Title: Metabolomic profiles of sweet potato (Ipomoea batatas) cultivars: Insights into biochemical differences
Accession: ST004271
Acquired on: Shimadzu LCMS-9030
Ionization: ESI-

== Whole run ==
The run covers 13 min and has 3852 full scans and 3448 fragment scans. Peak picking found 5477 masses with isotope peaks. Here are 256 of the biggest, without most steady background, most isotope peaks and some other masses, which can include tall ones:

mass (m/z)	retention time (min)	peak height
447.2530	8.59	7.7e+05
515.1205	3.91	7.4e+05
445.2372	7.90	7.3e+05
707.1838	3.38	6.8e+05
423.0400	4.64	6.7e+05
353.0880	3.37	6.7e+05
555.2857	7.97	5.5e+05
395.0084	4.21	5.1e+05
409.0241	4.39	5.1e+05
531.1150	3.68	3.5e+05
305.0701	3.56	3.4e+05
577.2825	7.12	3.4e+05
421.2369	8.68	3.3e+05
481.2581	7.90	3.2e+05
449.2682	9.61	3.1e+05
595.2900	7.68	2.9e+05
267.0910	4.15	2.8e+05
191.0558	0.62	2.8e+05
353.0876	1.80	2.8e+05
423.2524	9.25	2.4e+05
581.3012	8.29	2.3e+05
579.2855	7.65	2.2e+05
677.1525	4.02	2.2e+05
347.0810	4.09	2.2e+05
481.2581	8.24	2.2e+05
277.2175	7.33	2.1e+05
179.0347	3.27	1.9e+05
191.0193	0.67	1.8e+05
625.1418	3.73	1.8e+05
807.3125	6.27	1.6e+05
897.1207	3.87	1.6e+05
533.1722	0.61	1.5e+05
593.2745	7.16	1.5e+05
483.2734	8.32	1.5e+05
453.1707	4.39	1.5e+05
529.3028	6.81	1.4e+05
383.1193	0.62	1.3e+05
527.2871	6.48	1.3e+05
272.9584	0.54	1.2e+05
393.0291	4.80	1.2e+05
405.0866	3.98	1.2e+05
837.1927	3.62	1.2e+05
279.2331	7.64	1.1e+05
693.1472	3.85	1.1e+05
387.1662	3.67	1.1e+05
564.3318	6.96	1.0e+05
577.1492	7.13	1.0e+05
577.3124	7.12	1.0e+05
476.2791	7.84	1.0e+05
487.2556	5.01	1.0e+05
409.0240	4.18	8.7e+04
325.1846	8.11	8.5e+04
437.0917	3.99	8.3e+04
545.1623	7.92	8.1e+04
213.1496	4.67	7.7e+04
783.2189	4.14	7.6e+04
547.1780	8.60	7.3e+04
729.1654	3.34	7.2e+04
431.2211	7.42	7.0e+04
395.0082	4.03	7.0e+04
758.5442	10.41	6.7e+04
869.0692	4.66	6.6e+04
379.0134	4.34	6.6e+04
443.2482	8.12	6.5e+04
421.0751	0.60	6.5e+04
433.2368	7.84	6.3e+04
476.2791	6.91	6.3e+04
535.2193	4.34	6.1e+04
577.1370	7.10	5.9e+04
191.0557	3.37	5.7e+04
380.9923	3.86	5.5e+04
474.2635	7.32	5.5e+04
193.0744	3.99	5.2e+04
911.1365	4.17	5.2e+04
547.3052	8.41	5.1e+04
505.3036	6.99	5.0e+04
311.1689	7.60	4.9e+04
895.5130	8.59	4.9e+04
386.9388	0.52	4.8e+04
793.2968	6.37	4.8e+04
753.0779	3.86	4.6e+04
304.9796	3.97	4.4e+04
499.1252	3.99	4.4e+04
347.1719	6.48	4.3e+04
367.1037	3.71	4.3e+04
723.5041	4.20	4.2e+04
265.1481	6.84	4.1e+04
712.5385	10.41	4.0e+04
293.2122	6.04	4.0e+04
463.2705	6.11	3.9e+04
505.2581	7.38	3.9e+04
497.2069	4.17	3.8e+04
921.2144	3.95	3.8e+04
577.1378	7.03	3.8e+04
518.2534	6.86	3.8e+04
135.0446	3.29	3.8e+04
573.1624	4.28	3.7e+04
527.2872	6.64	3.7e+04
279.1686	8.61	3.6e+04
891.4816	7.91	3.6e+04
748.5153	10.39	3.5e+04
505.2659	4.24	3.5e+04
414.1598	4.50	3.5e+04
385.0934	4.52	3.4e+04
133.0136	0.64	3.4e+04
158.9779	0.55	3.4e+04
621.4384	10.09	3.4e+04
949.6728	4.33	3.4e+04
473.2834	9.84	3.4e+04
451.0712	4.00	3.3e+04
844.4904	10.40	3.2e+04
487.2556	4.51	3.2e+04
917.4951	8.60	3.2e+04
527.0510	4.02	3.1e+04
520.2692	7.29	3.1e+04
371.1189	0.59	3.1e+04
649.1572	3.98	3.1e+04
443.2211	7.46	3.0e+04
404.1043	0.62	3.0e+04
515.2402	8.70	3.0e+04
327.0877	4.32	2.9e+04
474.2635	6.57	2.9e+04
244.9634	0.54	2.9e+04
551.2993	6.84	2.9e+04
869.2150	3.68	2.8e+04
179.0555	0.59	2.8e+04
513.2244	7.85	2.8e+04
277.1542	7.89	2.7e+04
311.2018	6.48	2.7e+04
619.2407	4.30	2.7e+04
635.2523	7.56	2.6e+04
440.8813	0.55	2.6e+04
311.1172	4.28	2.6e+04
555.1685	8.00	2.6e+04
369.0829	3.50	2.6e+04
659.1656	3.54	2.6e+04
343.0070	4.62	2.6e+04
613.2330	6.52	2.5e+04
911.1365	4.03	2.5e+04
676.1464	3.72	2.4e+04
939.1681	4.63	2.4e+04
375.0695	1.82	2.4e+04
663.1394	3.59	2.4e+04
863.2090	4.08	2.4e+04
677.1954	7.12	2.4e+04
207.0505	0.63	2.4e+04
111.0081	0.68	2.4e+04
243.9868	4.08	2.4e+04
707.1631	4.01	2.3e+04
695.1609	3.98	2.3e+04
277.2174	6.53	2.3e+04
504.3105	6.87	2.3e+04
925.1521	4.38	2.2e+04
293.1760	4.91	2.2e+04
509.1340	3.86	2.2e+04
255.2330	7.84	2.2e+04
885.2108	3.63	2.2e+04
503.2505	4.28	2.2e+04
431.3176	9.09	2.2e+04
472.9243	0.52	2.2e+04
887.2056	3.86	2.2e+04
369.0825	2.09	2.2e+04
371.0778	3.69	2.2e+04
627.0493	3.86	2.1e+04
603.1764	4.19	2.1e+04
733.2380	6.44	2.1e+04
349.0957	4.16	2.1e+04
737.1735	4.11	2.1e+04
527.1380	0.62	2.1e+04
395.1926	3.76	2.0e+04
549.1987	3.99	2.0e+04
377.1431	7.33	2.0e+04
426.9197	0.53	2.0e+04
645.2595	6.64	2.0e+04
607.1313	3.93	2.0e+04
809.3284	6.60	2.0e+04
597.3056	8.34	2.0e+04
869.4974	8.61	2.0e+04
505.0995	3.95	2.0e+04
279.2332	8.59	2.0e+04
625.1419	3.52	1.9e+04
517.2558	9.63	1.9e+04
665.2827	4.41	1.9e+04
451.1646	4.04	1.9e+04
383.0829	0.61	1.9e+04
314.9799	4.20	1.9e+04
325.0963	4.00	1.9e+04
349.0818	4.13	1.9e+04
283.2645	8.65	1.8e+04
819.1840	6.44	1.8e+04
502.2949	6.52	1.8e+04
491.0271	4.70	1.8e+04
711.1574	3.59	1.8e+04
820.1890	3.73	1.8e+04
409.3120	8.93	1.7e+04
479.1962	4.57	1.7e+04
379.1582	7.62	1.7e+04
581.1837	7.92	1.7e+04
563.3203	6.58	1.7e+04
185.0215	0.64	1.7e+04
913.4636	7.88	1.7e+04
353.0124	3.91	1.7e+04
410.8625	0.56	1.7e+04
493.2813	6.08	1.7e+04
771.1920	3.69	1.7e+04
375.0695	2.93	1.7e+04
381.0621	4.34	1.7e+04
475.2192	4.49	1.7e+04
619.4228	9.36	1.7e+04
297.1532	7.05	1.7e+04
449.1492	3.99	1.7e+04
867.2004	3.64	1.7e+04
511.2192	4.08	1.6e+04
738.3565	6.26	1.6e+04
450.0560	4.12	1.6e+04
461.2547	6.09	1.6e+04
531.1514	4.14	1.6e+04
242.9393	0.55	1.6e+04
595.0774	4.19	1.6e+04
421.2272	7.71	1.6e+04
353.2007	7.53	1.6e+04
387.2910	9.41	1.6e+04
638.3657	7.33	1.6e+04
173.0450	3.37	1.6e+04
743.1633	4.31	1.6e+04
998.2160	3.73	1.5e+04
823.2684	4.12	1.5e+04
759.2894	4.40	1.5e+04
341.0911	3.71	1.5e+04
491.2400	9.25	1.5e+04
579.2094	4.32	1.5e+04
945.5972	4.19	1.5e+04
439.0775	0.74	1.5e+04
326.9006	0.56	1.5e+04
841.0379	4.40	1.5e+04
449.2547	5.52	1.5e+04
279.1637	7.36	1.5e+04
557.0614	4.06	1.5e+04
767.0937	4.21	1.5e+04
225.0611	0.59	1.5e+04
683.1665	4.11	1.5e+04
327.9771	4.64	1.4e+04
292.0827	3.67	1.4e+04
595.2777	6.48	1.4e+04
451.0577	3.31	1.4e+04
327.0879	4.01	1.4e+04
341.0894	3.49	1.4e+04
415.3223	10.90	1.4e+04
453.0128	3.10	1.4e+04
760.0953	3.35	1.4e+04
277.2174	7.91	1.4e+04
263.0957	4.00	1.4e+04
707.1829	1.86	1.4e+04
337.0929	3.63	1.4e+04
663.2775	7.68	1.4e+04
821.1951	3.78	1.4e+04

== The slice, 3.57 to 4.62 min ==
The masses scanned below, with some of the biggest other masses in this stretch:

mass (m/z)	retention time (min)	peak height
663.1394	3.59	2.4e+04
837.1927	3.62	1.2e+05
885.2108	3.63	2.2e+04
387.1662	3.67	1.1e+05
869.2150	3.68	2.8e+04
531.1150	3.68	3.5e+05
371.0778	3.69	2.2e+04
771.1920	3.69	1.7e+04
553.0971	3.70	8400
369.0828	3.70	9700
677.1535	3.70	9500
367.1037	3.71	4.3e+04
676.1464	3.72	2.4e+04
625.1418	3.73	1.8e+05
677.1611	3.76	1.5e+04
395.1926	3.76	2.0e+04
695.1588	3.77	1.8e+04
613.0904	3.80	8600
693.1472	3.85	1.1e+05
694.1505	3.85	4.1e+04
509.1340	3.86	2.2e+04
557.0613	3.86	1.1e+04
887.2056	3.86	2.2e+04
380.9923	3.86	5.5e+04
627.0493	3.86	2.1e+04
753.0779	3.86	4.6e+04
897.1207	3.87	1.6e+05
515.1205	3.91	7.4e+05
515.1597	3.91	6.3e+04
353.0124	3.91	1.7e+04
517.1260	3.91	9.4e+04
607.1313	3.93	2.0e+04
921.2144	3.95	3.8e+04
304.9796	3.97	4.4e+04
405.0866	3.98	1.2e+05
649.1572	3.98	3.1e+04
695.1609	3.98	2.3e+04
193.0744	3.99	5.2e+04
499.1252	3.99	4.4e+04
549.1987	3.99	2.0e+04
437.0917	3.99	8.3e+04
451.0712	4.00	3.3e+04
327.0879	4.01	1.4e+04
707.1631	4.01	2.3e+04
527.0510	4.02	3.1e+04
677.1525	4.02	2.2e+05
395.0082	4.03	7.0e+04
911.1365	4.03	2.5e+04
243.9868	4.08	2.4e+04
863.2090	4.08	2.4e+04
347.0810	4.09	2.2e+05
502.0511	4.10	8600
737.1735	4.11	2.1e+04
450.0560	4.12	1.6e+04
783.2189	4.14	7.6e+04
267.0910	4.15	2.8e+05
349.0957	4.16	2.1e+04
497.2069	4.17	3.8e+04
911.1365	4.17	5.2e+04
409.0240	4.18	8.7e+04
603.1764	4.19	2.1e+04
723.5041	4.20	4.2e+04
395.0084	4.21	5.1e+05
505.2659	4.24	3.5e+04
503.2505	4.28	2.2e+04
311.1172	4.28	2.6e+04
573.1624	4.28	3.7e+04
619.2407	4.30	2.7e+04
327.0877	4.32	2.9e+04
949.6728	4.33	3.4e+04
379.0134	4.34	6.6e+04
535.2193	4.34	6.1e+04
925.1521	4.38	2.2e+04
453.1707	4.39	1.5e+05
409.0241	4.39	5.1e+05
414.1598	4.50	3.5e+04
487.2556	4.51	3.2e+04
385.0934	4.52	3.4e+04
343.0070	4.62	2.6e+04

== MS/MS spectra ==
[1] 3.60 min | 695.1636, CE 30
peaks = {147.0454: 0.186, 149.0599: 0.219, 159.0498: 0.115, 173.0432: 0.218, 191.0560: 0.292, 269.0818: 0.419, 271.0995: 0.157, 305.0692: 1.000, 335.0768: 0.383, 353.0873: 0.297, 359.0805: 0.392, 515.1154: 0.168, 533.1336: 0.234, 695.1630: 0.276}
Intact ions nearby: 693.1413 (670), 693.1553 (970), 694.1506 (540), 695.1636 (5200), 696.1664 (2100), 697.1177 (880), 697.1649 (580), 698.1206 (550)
Ion formula C34H31O16-; adduct and structure open.
Fragment ions:
- m/z 695.1630 C34H31O16- (precursor)
- m/z 359.0805 C11H19O13-
- m/z 353.0873 C16H17O9-
- m/z 335.0768 C16H15O8-
- m/z 269.0818 C16H13O4-
- m/z 191.0560 C7H11O6-
- m/z 149.0599 C9H9O2-
- m/z 147.0454 C9H7O2-

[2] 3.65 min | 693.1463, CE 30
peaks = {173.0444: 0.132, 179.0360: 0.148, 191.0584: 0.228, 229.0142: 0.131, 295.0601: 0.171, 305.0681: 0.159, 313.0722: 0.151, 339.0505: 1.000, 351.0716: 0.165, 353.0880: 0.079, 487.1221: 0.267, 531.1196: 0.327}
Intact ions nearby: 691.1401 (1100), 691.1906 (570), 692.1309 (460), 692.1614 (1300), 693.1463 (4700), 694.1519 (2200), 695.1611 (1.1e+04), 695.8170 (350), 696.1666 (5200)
Likely formula C34H30O16 ([M-H]-, ion C34H29O16-).
Fragment ions:
- m/z 487.1221 C24H23O11-
- m/z 353.0880 C16H17O9-
- m/z 351.0716 C16H15O9-
- m/z 339.0505 C18H11O7-
- m/z 313.0722 C17H13O6-
- m/z 295.0601 C17H11O5-
- m/z 173.0444 C7H9O5-

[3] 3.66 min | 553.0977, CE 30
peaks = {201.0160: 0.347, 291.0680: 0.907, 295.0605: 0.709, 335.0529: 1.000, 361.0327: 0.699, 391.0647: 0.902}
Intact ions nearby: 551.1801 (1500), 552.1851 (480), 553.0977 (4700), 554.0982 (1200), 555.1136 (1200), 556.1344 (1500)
Likely formula C25H24O13 ([M+Na-2H]-, ion C25H22NaO13-). Another ion of the same compound would help confirm this.
Fragment ions:
- m/z 335.0529 C17H12NaO6-
- m/z 295.0605 C17H11O5-
- m/z 201.0160 C9H6NaO4-

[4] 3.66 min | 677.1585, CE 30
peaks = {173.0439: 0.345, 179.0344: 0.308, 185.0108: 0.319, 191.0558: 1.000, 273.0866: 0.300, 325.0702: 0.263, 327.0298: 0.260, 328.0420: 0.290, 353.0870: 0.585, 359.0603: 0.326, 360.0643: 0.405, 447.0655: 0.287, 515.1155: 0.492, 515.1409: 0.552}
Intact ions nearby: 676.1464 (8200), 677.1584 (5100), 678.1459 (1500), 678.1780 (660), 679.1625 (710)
Ion formula probably C27H33O20-. A better scan would help confirm this.
Fragment ions:
- m/z 515.1409 C22H27O14- (C5H6O6 lost)
- m/z 515.1155 C25H23O12-
- m/z 360.0643 C21H12O6-•
- m/z 359.0603 C14H15O11-
- m/z 353.0870 C16H17O9-
- m/z 328.0420 C13H12O10-•
- m/z 325.0702 C18H13O6-
- m/z 191.0558 C7H11O6-
- m/z 179.0344 C9H7O4-

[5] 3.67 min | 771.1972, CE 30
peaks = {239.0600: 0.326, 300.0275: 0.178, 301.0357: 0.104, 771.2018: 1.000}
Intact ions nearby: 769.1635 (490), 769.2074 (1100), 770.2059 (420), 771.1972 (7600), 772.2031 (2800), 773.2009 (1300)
Ion formula C33H39O21-; adduct and structure open. A better scan would help confirm this.

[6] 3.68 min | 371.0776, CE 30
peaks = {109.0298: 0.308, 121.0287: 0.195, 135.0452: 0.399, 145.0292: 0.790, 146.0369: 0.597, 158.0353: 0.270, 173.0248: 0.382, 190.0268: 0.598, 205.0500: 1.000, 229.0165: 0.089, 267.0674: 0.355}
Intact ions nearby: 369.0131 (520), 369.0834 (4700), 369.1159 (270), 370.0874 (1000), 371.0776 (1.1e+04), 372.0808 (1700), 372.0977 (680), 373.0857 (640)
Likely formula C19H16O8 ([M-H]-, ion C19H15O8-).
Candidates for C19H16O8 [M-H]-, with the chance of each:
- COC(=O)C1OC(=O)C(=Cc2ccc(O)c(O)c2)C1c1ccc(O)c(O)c1 0.07
- COC(=O)C1C(=Cc2ccc(O)c(O)c2)C(=O)OC1c1ccc(O)c(O)c1 (in silico) 0.07
- none of these 0.86
Fragment ions:
- m/z 267.0674 C16H11O4- (C3H4O4 lost)
- m/z 205.0500 C11H9O4- (C8H6O4 lost)
- m/z 190.0268 C10H6O4-•
- m/z 146.0369 C9H6O2-•
- m/z 145.0292 C9H5O2-
- m/z 135.0452 C8H7O2-
- m/z 121.0287 C7H5O2-
- m/z 109.0298 C6H5O2-

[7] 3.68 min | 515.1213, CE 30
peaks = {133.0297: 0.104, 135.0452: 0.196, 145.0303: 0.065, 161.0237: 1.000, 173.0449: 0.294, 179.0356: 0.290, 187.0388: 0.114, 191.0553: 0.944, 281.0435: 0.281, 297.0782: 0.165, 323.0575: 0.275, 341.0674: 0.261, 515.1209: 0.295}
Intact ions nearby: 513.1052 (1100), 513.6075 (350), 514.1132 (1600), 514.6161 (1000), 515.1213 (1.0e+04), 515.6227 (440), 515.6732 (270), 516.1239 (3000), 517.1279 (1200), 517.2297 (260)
Ion formula C25H23O12-; adduct and structure open. Likely class: Organooxygen compounds. May be an in-source fragment.
Fragment ions:
- m/z 515.1209 C25H23O12- (precursor)
- m/z 341.0674 C18H13O7- (C7H10O5 lost)
- m/z 323.0575 C18H11O6- (C7H12O6 lost)
- m/z 281.0435 C16H9O5-
- m/z 191.0553 C7H11O6-
- m/z 187.0388 C11H7O3-
- m/z 179.0356 C9H7O4-
- m/z 173.0449 C7H9O5-
- m/z 161.0237 C9H5O3-
- m/z 135.0452 C8H7O2-
- m/z 133.0297 C8H5O2-

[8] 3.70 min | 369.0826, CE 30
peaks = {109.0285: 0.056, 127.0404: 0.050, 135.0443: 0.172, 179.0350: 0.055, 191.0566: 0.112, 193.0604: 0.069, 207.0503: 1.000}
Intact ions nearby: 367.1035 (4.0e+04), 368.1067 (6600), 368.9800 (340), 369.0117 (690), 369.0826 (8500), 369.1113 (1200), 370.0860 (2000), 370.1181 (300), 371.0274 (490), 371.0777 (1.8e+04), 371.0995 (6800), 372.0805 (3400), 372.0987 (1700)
Likely formula C16H18O10 ([M-H]-, ion C16H17O10-).
Candidates for C16H18O10 [M-H]-, with the chance of each:
- O=C(C=Cc1ccc(O)c(O)c1)OC1CC(O)(C(=O)O)C(O)C(O)C1O 0.12
- O=C(C=Cc1ccc(O)c(O)c1)OC1C(O)C(O)CC(O)(C(=O)O)C1O (in silico) 0.06
- none of these 0.82
Fragment ions:
- m/z 207.0503 C7H11O7- (C9H6O3 lost)
- m/z 191.0566 C7H11O6- (C9H6O4 lost)
- m/z 179.0350 C9H7O4- (C7H10O6 lost)
- m/z 135.0443 C8H7O2-
- m/z 127.0404 C6H7O3-
- m/z 109.0285 C6H5O2-

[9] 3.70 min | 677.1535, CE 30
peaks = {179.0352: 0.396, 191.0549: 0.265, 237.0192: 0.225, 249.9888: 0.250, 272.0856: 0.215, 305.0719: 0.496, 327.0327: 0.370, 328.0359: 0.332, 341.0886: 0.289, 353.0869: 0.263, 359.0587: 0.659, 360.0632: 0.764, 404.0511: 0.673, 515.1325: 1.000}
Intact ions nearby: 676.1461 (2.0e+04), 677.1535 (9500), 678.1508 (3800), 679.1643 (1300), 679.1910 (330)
[M-H]- of C34H30O15; probably 3,4,5-tricaffeoylquinic acid, O=C(C=Cc1ccc(O)c(O)c1)OC1CC(O)(C(=O)O)CC(OC(=O)C=Cc2ccc(O)c(O)c2)C1OC(=O)C=Cc1ccc(O)c(O)c1 or a near isomer. Likely class: Organooxygen compounds. A better scan would help confirm this.
Candidates for C34H30O15 [M-H]-, with the chance of each:
- 3,4,5-tricaffeoylquinic acid, O=C(C=Cc1ccc(O)c(O)c1)OC1CC(O)(C(=O)O)CC(OC(=O)C=Cc2ccc(O)c(O)c2)C1OC(=O)C=Cc1ccc(O)c(O)c1 0.45
- 1,3,5-Tricaffeoylquinic acid, O=C(C=Cc1ccc(O)c(O)c1)OC1CC(OC(=O)C=Cc2ccc(O)c(O)c2)(C(=O)O)CC(OC(=O)C=Cc2ccc(O)c(O)c2)C1O 0.09
- O=C(C=Cc1ccc(O)c(O)c1)OC1CCC(O)(C(=O)O)C(OC(=O)C=Cc2ccc(O)c(O)c2)C1OC(=O)C=Cc1ccc(O)c(O)c1 0.07
- O=C(C=Cc1ccc(O)c(O)c1)Oc1ccc(C=CC(=O)OC2CC(O)(C(=O)O)CC(O)C2OC(=O)C=Cc2ccc(O)c(O)c2)cc1O (in silico) 0.04
- none of these 0.35
Fragment ions:
- m/z 515.1325 C29H23O9- (C5H6O6 lost)
- m/z 404.0511 C22H12O8-•
- m/z 360.0632 C21H12O6-•
- m/z 353.0869 C16H17O9-
- m/z 341.0886 C15H17O9-
- m/z 191.0549 C7H11O6-
- m/z 179.0352 C9H7O4-

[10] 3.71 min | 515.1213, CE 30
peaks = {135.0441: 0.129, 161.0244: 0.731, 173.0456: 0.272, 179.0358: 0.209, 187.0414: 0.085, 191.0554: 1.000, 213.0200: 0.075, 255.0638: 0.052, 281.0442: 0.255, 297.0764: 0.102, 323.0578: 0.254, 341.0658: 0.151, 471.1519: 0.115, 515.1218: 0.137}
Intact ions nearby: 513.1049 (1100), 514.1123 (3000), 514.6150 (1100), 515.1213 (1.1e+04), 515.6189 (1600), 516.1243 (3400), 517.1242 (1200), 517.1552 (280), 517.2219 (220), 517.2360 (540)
Ion formula C25H23O12-; adduct and structure open. Likely class: Organooxygen compounds. May be an in-source fragment.
Fragment ions:
- m/z 515.1218 C25H23O12- (precursor)
- m/z 341.0658 C18H13O7- (C7H10O5 lost)
- m/z 297.0764 C17H13O5-
- m/z 281.0442 C16H9O5-
- m/z 191.0554 C7H11O6-
- m/z 179.0358 C9H7O4-
- m/z 173.0456 C7H9O5-
- m/z 161.0244 C9H5O3-
- m/z 135.0441 C8H7O2-

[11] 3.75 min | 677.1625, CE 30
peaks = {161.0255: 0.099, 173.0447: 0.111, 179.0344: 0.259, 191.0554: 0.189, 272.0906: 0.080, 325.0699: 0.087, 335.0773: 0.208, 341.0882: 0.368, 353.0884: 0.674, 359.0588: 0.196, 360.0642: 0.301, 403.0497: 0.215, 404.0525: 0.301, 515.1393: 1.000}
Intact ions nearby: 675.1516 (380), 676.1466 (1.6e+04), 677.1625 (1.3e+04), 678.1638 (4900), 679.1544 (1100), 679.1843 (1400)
Ion formula probably C27H33O20-. A better scan would help confirm this.
Fragment ions:
- m/z 515.1393 C22H27O14- (C5H6O6 lost)
- m/z 403.0497 C15H15O13-
- m/z 360.0642 C21H12O6-•
- m/z 353.0884 C16H17O9-
- m/z 341.0882 C15H17O9-
- m/z 335.0773 C16H15O8-
- m/z 325.0699 C18H13O6-
- m/z 191.0554 C7H11O6-
- m/z 179.0344 C9H7O4-
- m/z 173.0447 C7H9O5-

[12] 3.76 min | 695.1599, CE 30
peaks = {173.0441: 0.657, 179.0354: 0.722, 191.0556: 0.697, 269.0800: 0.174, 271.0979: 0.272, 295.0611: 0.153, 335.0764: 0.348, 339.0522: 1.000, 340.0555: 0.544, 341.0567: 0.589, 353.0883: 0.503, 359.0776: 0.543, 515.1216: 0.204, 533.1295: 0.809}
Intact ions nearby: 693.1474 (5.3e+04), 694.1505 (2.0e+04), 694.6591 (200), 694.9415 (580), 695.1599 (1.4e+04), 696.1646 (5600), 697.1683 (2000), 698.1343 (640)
Likely formula C34H32O16 ([M-H]-, ion C34H31O16-). Likely class: Organooxygen compounds. A better scan would help confirm this.
Candidates for C34H32O16 [M-H]-, with the chance of each:
- O=C(C=Cc1ccc(O)c(O)c1)OC1C(O)CC(O)(C(=O)O)CC1OC(=O)C1C(c2ccc(O)c(O)c2)C(C(=O)O)C1c1ccc(O)c(O)c1 (in silico) 0.08
- O=C(C=Cc1ccc(O)c(O)c1)OC1CC(O)(C(=O)O)CC(O)C1OC(=O)C1C(c2ccc(O)c(O)c2)C(C(=O)O)C1c1ccc(O)c(O)c1 (in silico) 0.05
- none of these 0.87
Fragment ions:
- m/z 533.1295 C25H25O13- (C9H6O3 lost)
- m/z 515.1216 C25H23O12- (C9H8O4 lost)
- m/z 359.0776 C18H15O8-
- m/z 353.0883 C16H17O9-
- m/z 339.0522 C18H11O7-
- m/z 335.0764 C16H15O8-
- m/z 295.0611 C17H11O5-
- m/z 271.0979 C16H15O4-
- m/z 269.0800 C16H13O4-
- m/z 191.0556 C7H11O6-
- m/z 179.0354 C9H7O4-

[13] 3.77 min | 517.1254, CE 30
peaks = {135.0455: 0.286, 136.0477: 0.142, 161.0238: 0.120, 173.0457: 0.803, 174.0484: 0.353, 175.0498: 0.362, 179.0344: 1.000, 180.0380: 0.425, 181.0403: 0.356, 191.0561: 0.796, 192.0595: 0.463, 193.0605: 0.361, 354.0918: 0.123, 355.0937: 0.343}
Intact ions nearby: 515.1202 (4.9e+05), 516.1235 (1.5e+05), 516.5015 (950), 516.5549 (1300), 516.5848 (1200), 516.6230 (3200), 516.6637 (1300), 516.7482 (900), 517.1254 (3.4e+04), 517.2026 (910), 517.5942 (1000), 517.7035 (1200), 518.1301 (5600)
[M-H]- of C25H24O12; probably Isochlorogenic acid A, O=C(C=Cc1ccc(O)c(O)c1)OC1CC(O)(C(=O)O)CC(OC(=O)C=Cc2ccc(O)c(O)c2)C1O or a near isomer. The selected precursor is its M+2 isotope peak.

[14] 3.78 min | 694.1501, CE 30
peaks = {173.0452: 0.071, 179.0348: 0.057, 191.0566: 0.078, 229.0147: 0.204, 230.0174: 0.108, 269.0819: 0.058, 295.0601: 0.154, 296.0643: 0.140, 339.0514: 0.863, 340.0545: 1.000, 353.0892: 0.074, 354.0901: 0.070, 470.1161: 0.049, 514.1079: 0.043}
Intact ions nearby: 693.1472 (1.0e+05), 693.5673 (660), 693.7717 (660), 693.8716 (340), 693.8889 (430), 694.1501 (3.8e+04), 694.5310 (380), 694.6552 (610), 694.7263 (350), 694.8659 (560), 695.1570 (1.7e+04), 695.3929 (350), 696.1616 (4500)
Likely formula C34H30O16 ([M-H]-, ion C34H29O16-). The selected precursor is its M+1 isotope peak.

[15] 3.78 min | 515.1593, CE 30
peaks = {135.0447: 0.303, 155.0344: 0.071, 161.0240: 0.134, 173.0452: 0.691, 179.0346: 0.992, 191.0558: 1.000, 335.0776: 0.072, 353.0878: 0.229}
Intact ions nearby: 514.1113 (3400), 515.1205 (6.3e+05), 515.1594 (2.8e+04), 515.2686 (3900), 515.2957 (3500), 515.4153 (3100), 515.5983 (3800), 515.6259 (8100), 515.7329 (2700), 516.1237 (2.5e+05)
Likely formula C26H28O11 ([M-H]-, ion C26H27O11-). The spectrum may be mixed.
Fragment ions:
- m/z 353.0878 C16H17O9- (C10H10O2 lost)
- m/z 335.0776 C16H15O8- (C10H12O3 lost)
- m/z 191.0558 C7H11O6-
- m/z 179.0346 C9H7O4-
- m/z 173.0452 C7H9O5-
- m/z 161.0240 C9H5O3-
- m/z 155.0344 C7H7O4-
- m/z 135.0447 C8H7O2-

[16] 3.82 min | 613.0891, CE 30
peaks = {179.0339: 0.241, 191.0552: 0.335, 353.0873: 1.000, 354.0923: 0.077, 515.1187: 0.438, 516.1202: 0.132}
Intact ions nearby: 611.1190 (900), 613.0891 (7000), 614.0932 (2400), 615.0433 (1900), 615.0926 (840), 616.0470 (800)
Formula candidates: C25H27O14P2-, score 0.46. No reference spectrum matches.

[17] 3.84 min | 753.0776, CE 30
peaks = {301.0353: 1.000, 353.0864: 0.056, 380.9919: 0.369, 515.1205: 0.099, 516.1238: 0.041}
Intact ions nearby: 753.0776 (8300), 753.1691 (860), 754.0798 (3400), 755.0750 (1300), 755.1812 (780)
Formula candidates: C30H25O23-, score 0.36. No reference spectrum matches.

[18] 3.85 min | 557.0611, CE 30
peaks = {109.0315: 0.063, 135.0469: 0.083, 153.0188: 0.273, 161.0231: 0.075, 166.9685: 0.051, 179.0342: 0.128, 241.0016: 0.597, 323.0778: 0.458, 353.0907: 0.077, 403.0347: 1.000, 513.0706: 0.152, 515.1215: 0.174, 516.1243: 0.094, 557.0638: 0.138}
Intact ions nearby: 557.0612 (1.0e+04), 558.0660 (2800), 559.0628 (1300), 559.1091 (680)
Ion formula C22H21O15S-; adduct and structure open.
Fragment ions:
- m/z 557.0638 C22H21O15S- (precursor)
- m/z 513.0706 C21H21O13S- (CO2 lost)
- m/z 403.0347 C15H15O11S- (C7H6O4 lost)
- m/z 323.0778 C15H15O8-
- m/z 241.0016 C6H9O8S-
- m/z 179.0342 C9H7O4-
- m/z 161.0231 C9H5O3-
- m/z 153.0188 C7H5O4-

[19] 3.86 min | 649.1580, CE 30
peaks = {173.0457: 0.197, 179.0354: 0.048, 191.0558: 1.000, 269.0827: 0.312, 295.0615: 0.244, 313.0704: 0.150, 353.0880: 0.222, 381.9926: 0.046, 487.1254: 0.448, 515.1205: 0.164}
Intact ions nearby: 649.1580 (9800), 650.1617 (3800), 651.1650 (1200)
Ion formula C33H29O14-; adduct and structure open. Likely class: Organooxygen compounds.
Fragment ions:
- m/z 515.1205 C25H23O12- (C8H6O2 lost)
- m/z 487.1254 C24H23O11- (C9H6O3 lost)
- m/z 353.0880 C16H17O9-
- m/z 313.0704 C17H13O6-
- m/z 295.0615 C17H11O5-
- m/z 269.0827 C16H13O4-
- m/z 191.0558 C7H11O6-
- m/z 179.0354 C9H7O4-
- m/z 173.0457 C7H9O5-

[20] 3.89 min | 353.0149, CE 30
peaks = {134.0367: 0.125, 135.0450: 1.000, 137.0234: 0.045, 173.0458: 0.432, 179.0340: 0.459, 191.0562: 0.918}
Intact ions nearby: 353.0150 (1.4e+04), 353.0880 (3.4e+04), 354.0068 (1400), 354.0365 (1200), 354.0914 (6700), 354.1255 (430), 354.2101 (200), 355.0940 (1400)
Formula candidates: C15H13O6S2-, score 0.11. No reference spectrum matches. The spectrum may be mixed.

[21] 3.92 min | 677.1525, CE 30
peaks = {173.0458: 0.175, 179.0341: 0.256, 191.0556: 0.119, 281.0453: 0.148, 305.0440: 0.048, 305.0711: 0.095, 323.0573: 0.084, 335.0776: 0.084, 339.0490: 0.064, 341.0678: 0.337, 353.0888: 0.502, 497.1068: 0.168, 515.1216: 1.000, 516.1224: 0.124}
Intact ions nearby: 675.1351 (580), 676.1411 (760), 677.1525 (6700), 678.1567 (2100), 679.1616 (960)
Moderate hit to 3,4,5-tricaffeoylquinic acid, O=C(C=Cc1ccc(O)c(O)c1)OC1CC(O)(C(=O)O)CC(OC(=O)C=Cc2ccc(O)c(O)c2)C1OC(=O)C=Cc1ccc(O)c(O)c1; C34H30O15 as [M-H]-. The formula is firmer than the structure. Compound class: Organic oxygen compounds / Organooxygen compounds.
Fragment ions:
- m/z 515.1216 C25H23O12- (C9H6O3 lost)
- m/z 497.1068 C25H21O11- (C9H8O4 lost)
- m/z 353.0888 C16H17O9-
- m/z 335.0776 C16H15O8-
- m/z 179.0341 C9H7O4-
- m/z 173.0458 C7H9O5-

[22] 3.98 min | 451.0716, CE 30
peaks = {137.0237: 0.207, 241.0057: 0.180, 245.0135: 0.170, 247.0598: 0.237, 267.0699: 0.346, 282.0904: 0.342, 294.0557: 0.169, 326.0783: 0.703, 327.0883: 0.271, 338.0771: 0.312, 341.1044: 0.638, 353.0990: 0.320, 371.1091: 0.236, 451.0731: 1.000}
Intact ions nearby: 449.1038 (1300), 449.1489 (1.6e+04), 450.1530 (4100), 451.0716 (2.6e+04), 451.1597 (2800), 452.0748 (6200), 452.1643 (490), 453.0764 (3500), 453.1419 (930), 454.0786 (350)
Formula candidates: C21H15N4O6S-, score 0.10. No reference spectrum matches.

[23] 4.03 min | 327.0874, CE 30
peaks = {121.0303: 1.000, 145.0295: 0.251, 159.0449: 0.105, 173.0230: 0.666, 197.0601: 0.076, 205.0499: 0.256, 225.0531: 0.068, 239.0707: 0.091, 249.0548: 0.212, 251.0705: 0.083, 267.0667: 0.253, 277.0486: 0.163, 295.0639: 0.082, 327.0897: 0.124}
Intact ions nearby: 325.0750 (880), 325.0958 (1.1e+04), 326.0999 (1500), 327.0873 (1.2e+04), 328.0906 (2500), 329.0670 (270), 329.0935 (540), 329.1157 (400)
Ion formula C18H15O6-; adduct and structure open.
Fragment ions:
- m/z 327.0897 C18H15O6- (precursor)
- m/z 277.0486 C17H9O4-
- m/z 267.0667 C16H11O4- (C2H4O2 lost)
- m/z 251.0705 C16H11O3- (C2H4O3 lost)
- m/z 249.0548 C16H9O3- (C2H6O3 lost)
- m/z 239.0707 C15H11O3- (C3H4O3 lost)
- m/z 205.0499 C11H9O4- (C7H6O2 lost)
- m/z 197.0601 C13H9O2- (C5H6O4 lost)
- m/z 159.0449 C10H7O2- (C8H8O4 lost)
- m/z 145.0295 C9H5O2- (C9H10O4 lost)

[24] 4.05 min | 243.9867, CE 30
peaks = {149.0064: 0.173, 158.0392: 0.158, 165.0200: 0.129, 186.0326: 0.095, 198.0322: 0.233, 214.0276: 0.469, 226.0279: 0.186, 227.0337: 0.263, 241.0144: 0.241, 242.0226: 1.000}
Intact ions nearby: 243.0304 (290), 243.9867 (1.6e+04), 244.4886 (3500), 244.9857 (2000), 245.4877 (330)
Likely multiply charged ion. Another ion of the same compound would help confirm this.

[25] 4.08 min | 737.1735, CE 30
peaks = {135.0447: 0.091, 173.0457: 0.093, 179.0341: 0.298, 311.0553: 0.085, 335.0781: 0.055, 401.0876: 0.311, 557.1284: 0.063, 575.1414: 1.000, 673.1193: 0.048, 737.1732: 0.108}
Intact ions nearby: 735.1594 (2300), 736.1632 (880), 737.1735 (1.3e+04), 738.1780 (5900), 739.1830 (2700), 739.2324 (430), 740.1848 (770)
Likely formula C36H34O17 ([M-H]-, ion C36H33O17-).
Fragment ions:
- m/z 737.1732 C36H33O17- (precursor)
- m/z 673.1193 C34H25O15-
- m/z 575.1414 C27H27O14- (C9H6O3 lost)
- m/z 557.1284 C27H25O13- (C9H8O4 lost)
- m/z 401.0876 C20H17O9-
- m/z 335.0781 C16H15O8-
- m/z 311.0553 C17H11O6-
- m/z 179.0341 C9H7O4-
- m/z 173.0457 C7H9O5-
- m/z 135.0447 C8H7O2-

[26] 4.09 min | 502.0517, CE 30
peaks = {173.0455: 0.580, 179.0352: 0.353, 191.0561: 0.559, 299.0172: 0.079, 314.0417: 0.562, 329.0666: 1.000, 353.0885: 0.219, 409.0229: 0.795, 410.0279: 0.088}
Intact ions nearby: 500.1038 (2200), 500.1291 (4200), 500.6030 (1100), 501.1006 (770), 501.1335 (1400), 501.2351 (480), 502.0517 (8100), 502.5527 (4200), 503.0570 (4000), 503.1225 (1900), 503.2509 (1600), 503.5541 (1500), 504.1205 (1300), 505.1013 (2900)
Likely multiply charged ion. Another ion of the same compound would help confirm this.

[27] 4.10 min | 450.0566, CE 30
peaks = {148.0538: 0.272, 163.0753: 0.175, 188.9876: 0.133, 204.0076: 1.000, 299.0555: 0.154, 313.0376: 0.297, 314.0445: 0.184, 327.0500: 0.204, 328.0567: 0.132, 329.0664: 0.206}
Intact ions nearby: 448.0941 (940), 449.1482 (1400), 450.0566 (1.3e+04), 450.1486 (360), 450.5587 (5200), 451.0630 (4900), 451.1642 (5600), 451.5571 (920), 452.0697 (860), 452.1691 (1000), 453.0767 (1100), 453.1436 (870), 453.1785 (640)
Likely multiply charged ion. Another ion of the same compound would help confirm this.

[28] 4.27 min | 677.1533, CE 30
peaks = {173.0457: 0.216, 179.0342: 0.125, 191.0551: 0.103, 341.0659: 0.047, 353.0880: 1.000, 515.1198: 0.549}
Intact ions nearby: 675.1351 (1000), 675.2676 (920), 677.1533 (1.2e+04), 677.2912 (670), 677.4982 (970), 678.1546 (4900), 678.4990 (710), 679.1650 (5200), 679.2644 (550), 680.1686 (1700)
[M-H]-, C34H30O15, O=C(C=Cc1ccc(O)c(O)c1)OC1CC(O)(C(=O)O)CC(OC(=O)C=Cc2ccc(O)c(O)c2)C1OC(=O)C=Cc1ccc(O)c(O)c1, 3,4,5-tricaffeoylquinic acid [level 2]. Compound class: Organic oxygen compounds > Organooxygen compounds.
Fragment ions:
- m/z 515.1198 C25H23O12- (C9H6O3 lost)
- m/z 353.0880 C16H17O9-
- m/z 191.0551 C7H11O6- quinate
- m/z 179.0342 C9H7O4- caffeate
- m/z 173.0457 C7H9O5-

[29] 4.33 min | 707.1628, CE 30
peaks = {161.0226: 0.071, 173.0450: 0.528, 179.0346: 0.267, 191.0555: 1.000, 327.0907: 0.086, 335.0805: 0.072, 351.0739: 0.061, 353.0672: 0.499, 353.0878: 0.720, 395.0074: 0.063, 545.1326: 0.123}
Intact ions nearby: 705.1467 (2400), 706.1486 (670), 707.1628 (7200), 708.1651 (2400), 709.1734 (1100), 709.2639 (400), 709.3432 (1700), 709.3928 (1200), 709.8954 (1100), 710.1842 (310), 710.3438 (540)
Ion formula C35H31O16-; adduct and structure open.
Fragment ions:
- m/z 545.1326 C26H25O13- (C9H6O3 lost)
- m/z 395.0074 C12H11O15-
- m/z 353.0878 C16H17O9-
- m/z 353.0672 C19H13O7-
- m/z 327.0907 C11H19O11-
- m/z 191.0555 C7H11O6-
- m/z 179.0346 C9H7O4-
- m/z 173.0450 C7H9O5-

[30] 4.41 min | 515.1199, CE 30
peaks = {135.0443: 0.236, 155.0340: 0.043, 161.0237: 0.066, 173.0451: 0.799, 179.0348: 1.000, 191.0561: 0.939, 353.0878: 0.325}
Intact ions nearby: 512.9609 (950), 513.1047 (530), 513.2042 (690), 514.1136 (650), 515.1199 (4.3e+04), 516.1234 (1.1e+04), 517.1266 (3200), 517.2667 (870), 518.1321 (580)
Neutral formula C25H24O12 ([M-H]-); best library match 3,4-di-O-caffeoylquinic acid, SMILES O=C(C=Cc1ccc(O)c(O)c1)OC1CC(O)(C(=O)O)CC(O)C1OC(=O)C=Cc1ccc(O)c(O)c1. Ambiguous: Isochlorogenic acid A (O=C(C=Cc1ccc(O)c(O)c1)OC1CC(O)(C(=O)O)CC(OC(=O)C=Cc2ccc(O)c(O)c2)C1O) fits too.
Fragment ions:
- m/z 353.0878 C16H17O9- (C9H6O3 lost)
- m/z 191.0561 C7H11O6-
- m/z 179.0348 C9H7O4-
- m/z 173.0451 C7H9O5-
- m/z 161.0237 C9H5O3-
- m/z 155.0340 C7H7O4-
- m/z 135.0443 C8H7O2-

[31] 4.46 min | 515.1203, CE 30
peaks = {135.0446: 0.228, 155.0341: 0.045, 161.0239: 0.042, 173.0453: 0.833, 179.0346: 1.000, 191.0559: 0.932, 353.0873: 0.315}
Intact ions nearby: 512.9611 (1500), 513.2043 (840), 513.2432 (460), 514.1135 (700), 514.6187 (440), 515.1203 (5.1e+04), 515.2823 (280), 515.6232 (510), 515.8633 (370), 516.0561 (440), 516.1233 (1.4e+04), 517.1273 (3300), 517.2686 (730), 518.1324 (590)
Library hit: 3,4-di-O-caffeoylquinic acid; C25H24O12; [M-H]-; O=C(C=Cc1ccc(O)c(O)c1)OC1CC(O)(C(=O)O)CC(O)C1OC(=O)C=Cc1ccc(O)c(O)c1. Ambiguous: Isochlorogenic acid A (O=C(C=Cc1ccc(O)c(O)c1)OC1CC(O)(C(=O)O)CC(OC(=O)C=Cc2ccc(O)c(O)c2)C1O) fits too.
Fragment ions:
- m/z 353.0873 C16H17O9- (C9H6O3 lost)
- m/z 191.0559 C7H11O6-
- m/z 179.0346 C9H7O4-
- m/z 173.0453 C7H9O5-
- m/z 161.0239 C9H5O3-
- m/z 155.0341 C7H7O4-
- m/z 135.0446 C8H7O2-

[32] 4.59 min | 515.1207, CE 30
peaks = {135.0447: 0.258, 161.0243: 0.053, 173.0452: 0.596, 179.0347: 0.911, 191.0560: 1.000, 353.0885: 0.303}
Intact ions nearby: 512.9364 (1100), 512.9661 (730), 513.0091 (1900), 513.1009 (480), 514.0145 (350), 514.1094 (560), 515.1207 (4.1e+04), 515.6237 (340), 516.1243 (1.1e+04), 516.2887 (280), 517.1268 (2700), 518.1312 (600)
Likely 3,4-di-O-caffeoylquinic acid, O=C(C=Cc1ccc(O)c(O)c1)OC1CC(O)(C(=O)O)CC(O)C1OC(=O)C=Cc1ccc(O)c(O)c1 (C25H24O12, [M-H]-).
Candidates for C25H24O12 [M-H]-, with the chance of each:
- 3,4-di-O-caffeoylquinic acid, O=C(C=Cc1ccc(O)c(O)c1)OC1CC(O)(C(=O)O)CC(O)C1OC(=O)C=Cc1ccc(O)c(O)c1 0.70
- Isochlorogenic acid A, O=C(C=Cc1ccc(O)c(O)c1)OC1CC(O)(C(=O)O)CC(OC(=O)C=Cc2ccc(O)c(O)c2)C1O 0.05
- none of these 0.25
Fragment ions:
- m/z 353.0885 C16H17O9- (C9H6O3 lost)
- m/z 191.0560 C7H11O6- quinate
- m/z 179.0347 C9H7O4- caffeate
- m/z 173.0452 C7H9O5-
- m/z 161.0243 C9H5O3-
- m/z 135.0447 C8H7O2-

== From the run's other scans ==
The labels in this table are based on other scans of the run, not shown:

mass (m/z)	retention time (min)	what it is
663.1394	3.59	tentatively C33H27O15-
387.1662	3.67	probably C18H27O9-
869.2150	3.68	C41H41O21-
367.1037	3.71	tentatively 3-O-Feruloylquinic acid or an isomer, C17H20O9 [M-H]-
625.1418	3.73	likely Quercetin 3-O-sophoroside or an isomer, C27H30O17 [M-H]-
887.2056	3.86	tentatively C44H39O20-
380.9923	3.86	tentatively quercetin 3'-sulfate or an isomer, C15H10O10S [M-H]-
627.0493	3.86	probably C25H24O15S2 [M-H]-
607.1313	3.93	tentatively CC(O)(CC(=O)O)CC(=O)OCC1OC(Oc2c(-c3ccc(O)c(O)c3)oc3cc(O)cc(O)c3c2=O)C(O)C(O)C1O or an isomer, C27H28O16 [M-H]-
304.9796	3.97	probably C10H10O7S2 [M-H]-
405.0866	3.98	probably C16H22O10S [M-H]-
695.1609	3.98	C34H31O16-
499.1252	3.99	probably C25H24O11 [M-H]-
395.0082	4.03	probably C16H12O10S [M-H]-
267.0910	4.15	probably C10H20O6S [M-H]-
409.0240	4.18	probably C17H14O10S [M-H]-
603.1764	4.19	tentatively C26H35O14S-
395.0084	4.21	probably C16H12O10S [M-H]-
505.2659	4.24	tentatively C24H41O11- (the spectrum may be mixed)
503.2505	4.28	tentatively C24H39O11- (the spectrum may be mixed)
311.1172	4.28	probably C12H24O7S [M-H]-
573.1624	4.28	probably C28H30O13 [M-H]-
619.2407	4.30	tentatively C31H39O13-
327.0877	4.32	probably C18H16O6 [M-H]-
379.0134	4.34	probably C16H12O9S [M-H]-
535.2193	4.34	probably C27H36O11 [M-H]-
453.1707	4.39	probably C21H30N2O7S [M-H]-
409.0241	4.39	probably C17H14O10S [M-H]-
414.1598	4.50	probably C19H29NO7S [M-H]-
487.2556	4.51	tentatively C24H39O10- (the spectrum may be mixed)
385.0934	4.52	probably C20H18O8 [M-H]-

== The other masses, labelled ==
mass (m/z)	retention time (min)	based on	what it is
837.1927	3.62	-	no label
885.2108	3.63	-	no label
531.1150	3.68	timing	probably [M-H]- of the molecule that gives 553.0971 (C25H24O13)
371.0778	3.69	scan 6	probably C19H16O8 [M-H]-
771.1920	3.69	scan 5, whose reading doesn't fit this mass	no label
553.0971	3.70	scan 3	probably C25H24O13 [M+Na-2H]-
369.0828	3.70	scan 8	probably C16H18O10 [M-H]-
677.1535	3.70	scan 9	likely 3,4,5-tricaffeoylquinic acid or an isomer, C34H30O15 [M-H]-
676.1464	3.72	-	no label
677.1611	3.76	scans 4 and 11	tentatively C27H33O20-
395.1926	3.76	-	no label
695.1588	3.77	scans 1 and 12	probably C34H32O16 [M-H]-
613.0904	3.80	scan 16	no label
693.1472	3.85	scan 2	probably C34H30O16 [M-H]-
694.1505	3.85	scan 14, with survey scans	probably an isotope peak of 693.1472
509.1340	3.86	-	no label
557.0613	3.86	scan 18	C22H21O15S-
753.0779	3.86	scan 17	no label
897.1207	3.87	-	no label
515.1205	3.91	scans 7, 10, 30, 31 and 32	putatively 3,4-di-O-caffeoylquinic acid or an isomer, C25H24O12 [M-H]-
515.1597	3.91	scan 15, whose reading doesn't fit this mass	no label
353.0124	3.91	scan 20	no label
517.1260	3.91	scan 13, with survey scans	probably an isotope peak of 515.1205
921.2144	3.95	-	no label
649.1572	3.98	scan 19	C33H29O14-
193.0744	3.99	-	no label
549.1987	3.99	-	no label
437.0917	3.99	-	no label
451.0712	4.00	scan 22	no label
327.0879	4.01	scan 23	C18H15O6-
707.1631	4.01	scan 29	C35H31O16-
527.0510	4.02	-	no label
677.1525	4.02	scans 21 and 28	putatively 3,4,5-tricaffeoylquinic acid, C34H30O15 [M-H]-
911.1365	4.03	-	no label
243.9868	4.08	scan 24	probably a multiply charged ion
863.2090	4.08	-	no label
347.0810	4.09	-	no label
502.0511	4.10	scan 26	probably a multiply charged ion
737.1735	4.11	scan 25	probably C36H34O17 [M-H]-
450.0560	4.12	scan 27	probably a multiply charged ion
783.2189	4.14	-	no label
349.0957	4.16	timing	probably [M-H+CH3COONa]- of the molecule that gives 267.0910 (C10H20O6S)
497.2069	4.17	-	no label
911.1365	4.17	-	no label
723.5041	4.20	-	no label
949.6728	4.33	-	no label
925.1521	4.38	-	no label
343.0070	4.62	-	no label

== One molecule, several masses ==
- At 3.70 min, 2 masses probably come from one molecule, C25H24O13: 553.0971 [M+Na-2H]- and 531.1150 [M-H]-.
- At 4.15 min, 2 masses probably come from one molecule, C10H20O6S: 267.0910 [M-H]- and 349.0957 [M-H+CH3COONa]-.